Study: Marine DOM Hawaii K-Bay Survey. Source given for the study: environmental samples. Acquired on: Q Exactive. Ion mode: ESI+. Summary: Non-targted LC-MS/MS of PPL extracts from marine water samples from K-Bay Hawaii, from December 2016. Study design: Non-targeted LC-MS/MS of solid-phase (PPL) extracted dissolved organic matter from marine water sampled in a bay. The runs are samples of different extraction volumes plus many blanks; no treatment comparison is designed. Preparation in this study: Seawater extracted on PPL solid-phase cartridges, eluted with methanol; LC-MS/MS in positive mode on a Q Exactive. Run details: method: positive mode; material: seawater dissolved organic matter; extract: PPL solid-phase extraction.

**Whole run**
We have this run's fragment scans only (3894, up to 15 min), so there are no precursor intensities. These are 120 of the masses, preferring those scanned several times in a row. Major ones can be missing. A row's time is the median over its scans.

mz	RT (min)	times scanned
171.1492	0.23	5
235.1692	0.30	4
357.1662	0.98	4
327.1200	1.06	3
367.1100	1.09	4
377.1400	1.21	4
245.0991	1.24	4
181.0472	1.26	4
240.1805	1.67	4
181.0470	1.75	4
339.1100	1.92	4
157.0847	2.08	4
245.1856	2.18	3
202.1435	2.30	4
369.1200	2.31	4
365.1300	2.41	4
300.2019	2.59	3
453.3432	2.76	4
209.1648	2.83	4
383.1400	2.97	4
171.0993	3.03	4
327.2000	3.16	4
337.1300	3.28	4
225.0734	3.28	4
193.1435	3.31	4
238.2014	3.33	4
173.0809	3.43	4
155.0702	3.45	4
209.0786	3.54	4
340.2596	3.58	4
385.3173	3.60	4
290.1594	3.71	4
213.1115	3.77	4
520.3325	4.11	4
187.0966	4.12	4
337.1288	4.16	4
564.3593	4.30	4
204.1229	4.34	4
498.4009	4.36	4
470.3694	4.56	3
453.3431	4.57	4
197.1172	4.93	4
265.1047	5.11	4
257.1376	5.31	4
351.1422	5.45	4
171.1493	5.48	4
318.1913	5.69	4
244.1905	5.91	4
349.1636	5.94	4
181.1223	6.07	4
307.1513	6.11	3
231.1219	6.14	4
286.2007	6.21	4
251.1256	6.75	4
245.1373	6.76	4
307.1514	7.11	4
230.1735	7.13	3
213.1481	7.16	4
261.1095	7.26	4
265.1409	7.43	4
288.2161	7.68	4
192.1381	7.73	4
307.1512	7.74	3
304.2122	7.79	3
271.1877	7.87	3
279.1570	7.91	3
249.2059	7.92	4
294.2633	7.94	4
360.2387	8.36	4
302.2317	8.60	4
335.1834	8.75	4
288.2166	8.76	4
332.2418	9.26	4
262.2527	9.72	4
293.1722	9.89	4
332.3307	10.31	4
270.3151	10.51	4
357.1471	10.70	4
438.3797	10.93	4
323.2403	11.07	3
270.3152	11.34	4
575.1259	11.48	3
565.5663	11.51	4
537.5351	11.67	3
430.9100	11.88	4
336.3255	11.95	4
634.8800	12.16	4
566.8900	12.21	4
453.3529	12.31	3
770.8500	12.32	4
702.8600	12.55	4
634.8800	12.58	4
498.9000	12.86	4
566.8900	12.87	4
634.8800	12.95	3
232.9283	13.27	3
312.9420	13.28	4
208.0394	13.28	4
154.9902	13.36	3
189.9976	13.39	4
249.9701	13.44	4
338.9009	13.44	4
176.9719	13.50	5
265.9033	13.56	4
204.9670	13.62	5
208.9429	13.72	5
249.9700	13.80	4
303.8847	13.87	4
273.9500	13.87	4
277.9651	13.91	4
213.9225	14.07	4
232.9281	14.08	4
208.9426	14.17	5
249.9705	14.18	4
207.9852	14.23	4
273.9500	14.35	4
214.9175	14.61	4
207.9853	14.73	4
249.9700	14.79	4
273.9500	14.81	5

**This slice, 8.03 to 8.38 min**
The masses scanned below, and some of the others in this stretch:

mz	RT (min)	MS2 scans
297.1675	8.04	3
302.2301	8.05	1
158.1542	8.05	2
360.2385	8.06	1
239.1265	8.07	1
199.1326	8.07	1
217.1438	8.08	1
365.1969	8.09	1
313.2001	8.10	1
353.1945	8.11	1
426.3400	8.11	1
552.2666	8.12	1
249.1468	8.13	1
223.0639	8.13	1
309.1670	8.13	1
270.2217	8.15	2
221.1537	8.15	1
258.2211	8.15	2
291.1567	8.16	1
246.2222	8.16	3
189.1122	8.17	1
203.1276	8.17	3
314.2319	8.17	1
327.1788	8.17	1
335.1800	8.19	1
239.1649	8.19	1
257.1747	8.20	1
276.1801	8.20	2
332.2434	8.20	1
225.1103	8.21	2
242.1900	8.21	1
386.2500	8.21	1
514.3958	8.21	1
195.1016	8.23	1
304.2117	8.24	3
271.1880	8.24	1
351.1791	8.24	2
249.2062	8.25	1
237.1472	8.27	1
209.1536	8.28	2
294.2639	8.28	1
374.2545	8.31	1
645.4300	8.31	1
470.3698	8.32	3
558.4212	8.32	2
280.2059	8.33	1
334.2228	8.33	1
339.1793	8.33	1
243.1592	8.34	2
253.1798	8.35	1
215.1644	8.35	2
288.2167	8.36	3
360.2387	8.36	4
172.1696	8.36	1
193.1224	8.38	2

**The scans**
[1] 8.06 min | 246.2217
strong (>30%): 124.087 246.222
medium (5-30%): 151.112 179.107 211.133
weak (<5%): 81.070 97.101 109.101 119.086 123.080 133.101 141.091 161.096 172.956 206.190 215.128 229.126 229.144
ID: Small ions: 133.101 C10H13+, 119.086 C9H11+, 109.101 C8H13+, 97.101 C7H13+, 81.070 C6H9+.

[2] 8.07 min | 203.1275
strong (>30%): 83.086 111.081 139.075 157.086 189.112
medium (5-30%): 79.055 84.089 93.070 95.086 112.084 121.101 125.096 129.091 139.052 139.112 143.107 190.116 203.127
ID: Fragments: 189.112 C9H17O4+, 139.075 C8H11O2+, 111.081 C7H11O+, 83.086 C6H11+. Likely formula C10H18O4 ([M+H]+, ion C10H19O4+). Likely class: Fatty Acyls.
Possible structures for C10H18O4 [M+H]+ (probability): 18% 8-ethoxy-8-oxooctanoic acid, CCOC(=O)CCCCCCC(=O)O; 13% Dimethyl suberate, COC(=O)CCCCCCC(=O)OC; 9% Sebacic acid, O=C(O)CCCCCCCCC(=O)O; 8% COC(=O)CCCCCCCC(=O)O; 52% something else

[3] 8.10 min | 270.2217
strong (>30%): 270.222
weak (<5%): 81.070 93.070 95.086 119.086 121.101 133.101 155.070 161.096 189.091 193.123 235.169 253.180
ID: Small ions: 133.101 C10H13+, 121.101 C9H13+, 119.086 C9H11+, 95.086 C7H11+, 81.070 C6H9+.

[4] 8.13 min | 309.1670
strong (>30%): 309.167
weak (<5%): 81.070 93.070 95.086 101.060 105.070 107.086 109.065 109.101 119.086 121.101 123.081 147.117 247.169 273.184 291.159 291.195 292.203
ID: Tentative composition C15H26NaO5+. The call may need more than this one scan.

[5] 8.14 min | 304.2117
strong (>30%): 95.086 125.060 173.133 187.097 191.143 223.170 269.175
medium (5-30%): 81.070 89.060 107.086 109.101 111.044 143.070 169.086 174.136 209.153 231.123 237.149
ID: Losses from the precursor: H2O + NH3 to 269.175. Tentative composition C15H30NO5+.

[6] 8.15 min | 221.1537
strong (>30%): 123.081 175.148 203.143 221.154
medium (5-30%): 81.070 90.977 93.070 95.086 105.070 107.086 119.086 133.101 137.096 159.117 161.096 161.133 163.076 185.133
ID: The ion is C14H21O2+.

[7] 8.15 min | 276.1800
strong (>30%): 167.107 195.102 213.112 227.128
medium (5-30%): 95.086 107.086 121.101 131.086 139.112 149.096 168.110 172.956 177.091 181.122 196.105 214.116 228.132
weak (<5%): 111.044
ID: Assigned product ions: 227.128 C12H19O4+, 213.112 C11H17O4+, 195.102 C11H15O3+, 167.107 C10H15O2+, 149.096 C10H13O+, 121.101 C9H13+. Likely formula C13H22O5 ([M+NH4]+, ion C13H26NO5+).
Possible structures for C13H22O5 [M+NH4]+ (probability): 43% dimethyl 4-oxoundecanedioate, COC(=O)CCCCCCC(=O)CCC(=O)OC; 9% dimethyl 6-oxoundecanedioate, COC(=O)CCCCC(=O)CCCCC(=O)OC; 6% dimethyl 5-oxoundecanedioate, COC(=O)CCCCCC(=O)CCCC(=O)OC; 6% dimethyl 2-(4-oxobutyl)heptanedioate, COC(=O)CCCCC(CCCC=O)C(=O)OC; 36% something else

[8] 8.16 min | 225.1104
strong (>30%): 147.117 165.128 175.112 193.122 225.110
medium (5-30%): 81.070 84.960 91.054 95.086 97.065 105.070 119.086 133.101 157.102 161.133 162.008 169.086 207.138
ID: Appears at about the same time as scan 2, and the two masses fit one molecule, C10H18O4, as [M+H]+ there and [M+Na]+ here. So this ion is probably C10H18NaO4+.

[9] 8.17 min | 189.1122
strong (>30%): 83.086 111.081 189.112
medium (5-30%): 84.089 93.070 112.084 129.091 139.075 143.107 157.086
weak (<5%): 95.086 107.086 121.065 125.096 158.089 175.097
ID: Assigned ions: 111.081 C7H11O+, 83.086 C6H11+. The ion is C9H17O4+.

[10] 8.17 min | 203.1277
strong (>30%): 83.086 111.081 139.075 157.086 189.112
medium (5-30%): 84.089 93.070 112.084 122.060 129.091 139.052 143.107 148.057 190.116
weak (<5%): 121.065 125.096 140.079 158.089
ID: Peaks explained: 111.081 C7H11O+, 83.086 C6H11+. Likely formula C10H18O4 ([M+H]+, ion C10H19O4+).
Possible structures for C10H18O4 [M+H]+ (probability): 18% 8-ethoxy-8-oxooctanoic acid, CCOC(=O)CCCCCCC(=O)O; 13% Dimethyl suberate, COC(=O)CCCCCCC(=O)OC; 9% Sebacic acid, O=C(O)CCCCCCCCC(=O)O; 8% COC(=O)CCCCCCCC(=O)O; 52% something else

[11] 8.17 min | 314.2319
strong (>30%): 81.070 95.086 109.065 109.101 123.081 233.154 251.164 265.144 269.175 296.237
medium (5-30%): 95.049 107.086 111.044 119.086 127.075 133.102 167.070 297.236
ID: Losses from the precursor: C2H7N to 269.175. Tentative composition C17H32NO4+. Another ion of the same compound would help confirm this.

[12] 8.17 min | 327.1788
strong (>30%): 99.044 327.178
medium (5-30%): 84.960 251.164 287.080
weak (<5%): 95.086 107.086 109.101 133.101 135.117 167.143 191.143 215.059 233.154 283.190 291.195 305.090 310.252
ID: Small ions: 167.143 C11H19O+, 135.117 C10H15+, 133.101 C10H13+, 109.101 C8H13+, 107.086 C8H11+.

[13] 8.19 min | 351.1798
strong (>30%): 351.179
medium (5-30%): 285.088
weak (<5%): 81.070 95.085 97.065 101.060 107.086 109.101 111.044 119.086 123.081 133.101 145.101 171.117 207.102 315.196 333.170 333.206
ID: Losses from the precursor: H2O to 333.170, C6H12O6 to 171.117. Tentative composition C19H27O6+.

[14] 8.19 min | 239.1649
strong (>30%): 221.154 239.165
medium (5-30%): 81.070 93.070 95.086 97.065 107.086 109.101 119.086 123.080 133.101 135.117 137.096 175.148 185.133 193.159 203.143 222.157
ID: Assigned ions: 221.154 C14H21O2+, 123.080 C8H11O+. The ion is C14H23O3+.

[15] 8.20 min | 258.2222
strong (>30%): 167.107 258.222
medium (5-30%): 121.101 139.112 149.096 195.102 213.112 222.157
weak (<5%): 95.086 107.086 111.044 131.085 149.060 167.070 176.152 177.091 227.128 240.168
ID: Small ions: 131.085 C10H11+, 121.101 C9H13+, 107.086 C8H11+, 95.086 C7H11+.

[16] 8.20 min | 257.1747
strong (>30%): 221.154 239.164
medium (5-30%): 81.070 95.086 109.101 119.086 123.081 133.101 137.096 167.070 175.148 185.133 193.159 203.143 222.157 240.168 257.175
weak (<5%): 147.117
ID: Losses from the precursor: H2O to 239.164, 2 H2O to 221.154, 3 H2O to 203.143, CH2O2 + H2O to 193.159. Likely formula C14H24O4 ([M+H]+, ion C14H25O4+). Likely class: Fatty Acyls.

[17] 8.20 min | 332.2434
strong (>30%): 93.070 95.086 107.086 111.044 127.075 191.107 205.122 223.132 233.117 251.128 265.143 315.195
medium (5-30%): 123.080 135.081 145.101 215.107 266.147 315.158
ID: Likely formula C17H33NO5 ([M+H]+, ion C17H34NO5+). Likely class: Fatty Acyls. A better scan would help confirm this.
Possible structures for C17H33NO5 [M+H]+ (probability): 19% CCCCOCCOCCOC(=O)CCCCCCCC(N)=O (in silico); 81% something else

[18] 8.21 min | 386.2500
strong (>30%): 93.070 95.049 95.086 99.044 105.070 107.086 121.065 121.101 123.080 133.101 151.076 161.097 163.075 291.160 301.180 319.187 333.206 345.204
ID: Small ions: 133.101 C10H13+, 121.101 C9H13+, 107.086 C8H11+, 105.070 C8H9+, 95.086 C7H11+.

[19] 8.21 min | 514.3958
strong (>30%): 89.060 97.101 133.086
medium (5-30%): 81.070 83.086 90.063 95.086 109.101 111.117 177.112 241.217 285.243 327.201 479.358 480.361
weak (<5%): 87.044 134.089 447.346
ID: Likely formula C25H52O9 ([M+NH4]+, ion C25H56NO9+).
Possible structures for C25H52O9 [M+NH4]+ (probability): 19% CCCCCCCCCC(O)COCCOCCOCCOCCOCCOCCOCCO; 15% OCCCCCCCCCCCOCCOCCOCCOCCOCCOCCOCCO (in silico); 66% something else

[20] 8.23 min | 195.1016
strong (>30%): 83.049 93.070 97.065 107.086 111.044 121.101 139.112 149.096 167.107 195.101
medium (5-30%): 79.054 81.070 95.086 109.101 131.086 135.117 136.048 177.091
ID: Fragments: 167.107 C10H15O2+, 139.112 C9H15O+. The ion is C11H15O3+.

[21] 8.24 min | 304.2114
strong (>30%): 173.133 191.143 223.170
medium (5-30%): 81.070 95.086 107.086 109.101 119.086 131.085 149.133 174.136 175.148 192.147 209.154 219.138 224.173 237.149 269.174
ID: Assigned ions: 223.170 C14H23O2+, 191.143 C13H19O+, 173.133 C13H17+. Likely formula C15H26O5 ([M+NH4]+, ion C15H30NO5+).

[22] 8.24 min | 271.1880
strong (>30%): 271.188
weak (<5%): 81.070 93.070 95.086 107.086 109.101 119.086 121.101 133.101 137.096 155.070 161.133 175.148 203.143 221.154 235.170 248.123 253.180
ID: Tentative composition C13H28NaO4+. Another ion of the same compound would help confirm this.

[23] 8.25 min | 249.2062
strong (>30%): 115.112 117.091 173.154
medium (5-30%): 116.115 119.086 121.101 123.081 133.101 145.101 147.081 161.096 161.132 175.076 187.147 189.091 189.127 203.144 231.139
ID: Likely formula C13H28O4 ([M+H]+, ion C13H29O4+). Likely class: Organooxygen compounds.

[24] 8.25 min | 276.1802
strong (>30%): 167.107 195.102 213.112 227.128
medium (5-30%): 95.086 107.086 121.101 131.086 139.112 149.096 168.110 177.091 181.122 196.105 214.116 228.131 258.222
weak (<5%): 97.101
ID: Likely formula C13H22O5 ([M+NH4]+, ion C13H26NO5+).
Possible structures for C13H22O5 [M+NH4]+ (probability): 43% dimethyl 4-oxoundecanedioate, COC(=O)CCCCCCC(=O)CCC(=O)OC; 9% dimethyl 6-oxoundecanedioate, COC(=O)CCCCC(=O)CCCCC(=O)OC; 6% dimethyl 5-oxoundecanedioate, COC(=O)CCCCCC(=O)CCCC(=O)OC; 6% dimethyl 2-(4-oxobutyl)heptanedioate, COC(=O)CCCCC(CCCC=O)C(=O)OC; 36% something else

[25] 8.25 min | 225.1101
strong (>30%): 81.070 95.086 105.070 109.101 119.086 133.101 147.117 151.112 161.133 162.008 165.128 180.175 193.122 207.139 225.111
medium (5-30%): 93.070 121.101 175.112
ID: Elutes with scan 2, and the two masses fit one molecule, C10H18O4, as [M+H]+ there and [M+Na]+ here. So this ion is probably C10H18NaO4+.

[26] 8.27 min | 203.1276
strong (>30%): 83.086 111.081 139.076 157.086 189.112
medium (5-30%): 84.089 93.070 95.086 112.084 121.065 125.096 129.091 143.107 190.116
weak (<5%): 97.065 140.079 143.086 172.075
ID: Likely formula C10H18O4 ([M+H]+, ion C10H19O4+). Likely class: Fatty Acyls.
Possible structures for C10H18O4 [M+H]+ (probability): 18% 8-ethoxy-8-oxooctanoic acid, CCOC(=O)CCCCCCC(=O)O; 13% Dimethyl suberate, COC(=O)CCCCCCC(=O)OC; 9% Sebacic acid, O=C(O)CCCCCCCCC(=O)O; 8% COC(=O)CCCCCCCC(=O)O; 52% something else

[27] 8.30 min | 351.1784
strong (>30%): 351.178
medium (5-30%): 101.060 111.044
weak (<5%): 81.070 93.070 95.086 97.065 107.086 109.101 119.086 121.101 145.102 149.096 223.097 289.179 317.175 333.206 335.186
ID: Tentative composition C19H27O6+. Another ion of the same compound would help confirm this.

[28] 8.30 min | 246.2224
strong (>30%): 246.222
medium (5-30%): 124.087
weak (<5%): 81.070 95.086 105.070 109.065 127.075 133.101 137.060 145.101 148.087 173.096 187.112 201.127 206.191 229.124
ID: Small ions: 95.086 C7H11+, 81.070 C6H9+.

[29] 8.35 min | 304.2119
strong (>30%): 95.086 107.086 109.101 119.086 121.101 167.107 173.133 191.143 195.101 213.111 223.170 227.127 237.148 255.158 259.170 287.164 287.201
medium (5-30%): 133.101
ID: Small ions: 109.101 C8H13+, 95.086 C7H11+.

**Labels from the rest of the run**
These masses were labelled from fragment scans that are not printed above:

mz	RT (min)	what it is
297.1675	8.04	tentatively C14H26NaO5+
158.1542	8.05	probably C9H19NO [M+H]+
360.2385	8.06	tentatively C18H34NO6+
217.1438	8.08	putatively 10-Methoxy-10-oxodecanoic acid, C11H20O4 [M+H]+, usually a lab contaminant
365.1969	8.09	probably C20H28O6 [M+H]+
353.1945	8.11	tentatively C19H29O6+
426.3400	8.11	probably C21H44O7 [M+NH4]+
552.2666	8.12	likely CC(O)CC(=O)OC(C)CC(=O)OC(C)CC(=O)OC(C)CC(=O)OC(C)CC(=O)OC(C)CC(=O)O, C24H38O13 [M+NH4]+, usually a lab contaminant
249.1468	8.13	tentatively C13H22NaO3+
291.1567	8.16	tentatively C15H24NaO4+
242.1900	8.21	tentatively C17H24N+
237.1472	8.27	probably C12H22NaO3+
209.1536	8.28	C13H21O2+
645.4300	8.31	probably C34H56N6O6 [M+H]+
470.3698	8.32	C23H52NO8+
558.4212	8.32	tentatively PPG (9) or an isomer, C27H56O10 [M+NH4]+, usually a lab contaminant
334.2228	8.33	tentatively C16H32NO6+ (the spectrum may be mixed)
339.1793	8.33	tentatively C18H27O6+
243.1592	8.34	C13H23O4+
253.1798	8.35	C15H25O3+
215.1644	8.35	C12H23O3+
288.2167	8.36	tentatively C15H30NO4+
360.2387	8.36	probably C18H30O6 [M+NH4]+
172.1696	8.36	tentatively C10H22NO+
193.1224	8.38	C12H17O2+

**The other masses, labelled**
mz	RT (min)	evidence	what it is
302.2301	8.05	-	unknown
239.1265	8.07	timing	probably [M+Na]+ of the molecule that gives 217.1438 (putatively 10-Methoxy-10-oxodecanoic acid), usually a lab contaminant
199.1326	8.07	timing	probably [M+H-H2O]+ of the molecule that gives 217.1438 (putatively 10-Methoxy-10-oxodecanoic acid), usually a lab contaminant
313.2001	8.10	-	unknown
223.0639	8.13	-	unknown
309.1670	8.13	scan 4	tentatively C15H26NaO5+
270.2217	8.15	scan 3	unknown
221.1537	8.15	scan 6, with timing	probably [M+H-2H2O]+ of the molecule that gives 257.1747 (C14H24O4)
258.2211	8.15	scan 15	unknown
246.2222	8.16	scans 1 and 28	unknown
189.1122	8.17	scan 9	C9H17O4+
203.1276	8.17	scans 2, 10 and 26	probably C10H18O4 [M+H]+
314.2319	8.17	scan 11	tentatively C17H32NO4+
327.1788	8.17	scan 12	unknown
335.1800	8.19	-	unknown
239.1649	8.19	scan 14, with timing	probably [M+H-H2O]+ of the molecule that gives 257.1747 (C14H24O4)
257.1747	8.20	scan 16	probably C14H24O4 [M+H]+
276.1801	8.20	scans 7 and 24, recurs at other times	probably C13H22O5 [M+NH4]+ (perhaps background, or a peak's tail)
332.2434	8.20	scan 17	probably C17H33NO5 [M+H]+
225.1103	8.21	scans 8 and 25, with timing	probably [M+Na]+ of the molecule that gives 203.1276 (C10H18O4)
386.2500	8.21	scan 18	unknown
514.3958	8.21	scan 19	probably C25H52O9 [M+NH4]+
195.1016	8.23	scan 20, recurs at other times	C11H15O3+ (perhaps background, or a peak's tail)
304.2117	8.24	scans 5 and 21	probably C15H26O5 [M+NH4]+
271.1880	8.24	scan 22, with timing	probably [M+Na]+ of the molecule that gives 249.2062 (C13H28O4)
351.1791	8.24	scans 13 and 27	tentatively C19H27O6+
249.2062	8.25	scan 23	probably C13H28O4 [M+H]+
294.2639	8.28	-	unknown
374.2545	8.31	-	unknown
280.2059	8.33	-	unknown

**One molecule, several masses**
- At 8.08 min, 3 masses probably come from one molecule, putatively 10-Methoxy-10-oxodecanoic acid (C11H20O4), usually a lab contaminant: 217.1438 [M+H]+, 239.1265 [M+Na]+ and 199.1326 [M+H-H2O]+.
- At 8.17 min, 2 masses probably come from one molecule, C10H18O4: 203.1276 [M+H]+ and 225.1103 [M+Na]+.
- At 8.20 min, 3 masses probably come from one molecule, C14H24O4: 257.1747 [M+H]+, 239.1649 [M+H-H2O]+ and 221.1537 [M+H-2H2O]+.
- At 8.25 min, 2 masses probably come from one molecule, C13H28O4: 249.2062 [M+H]+ and 271.1880 [M+Na]+.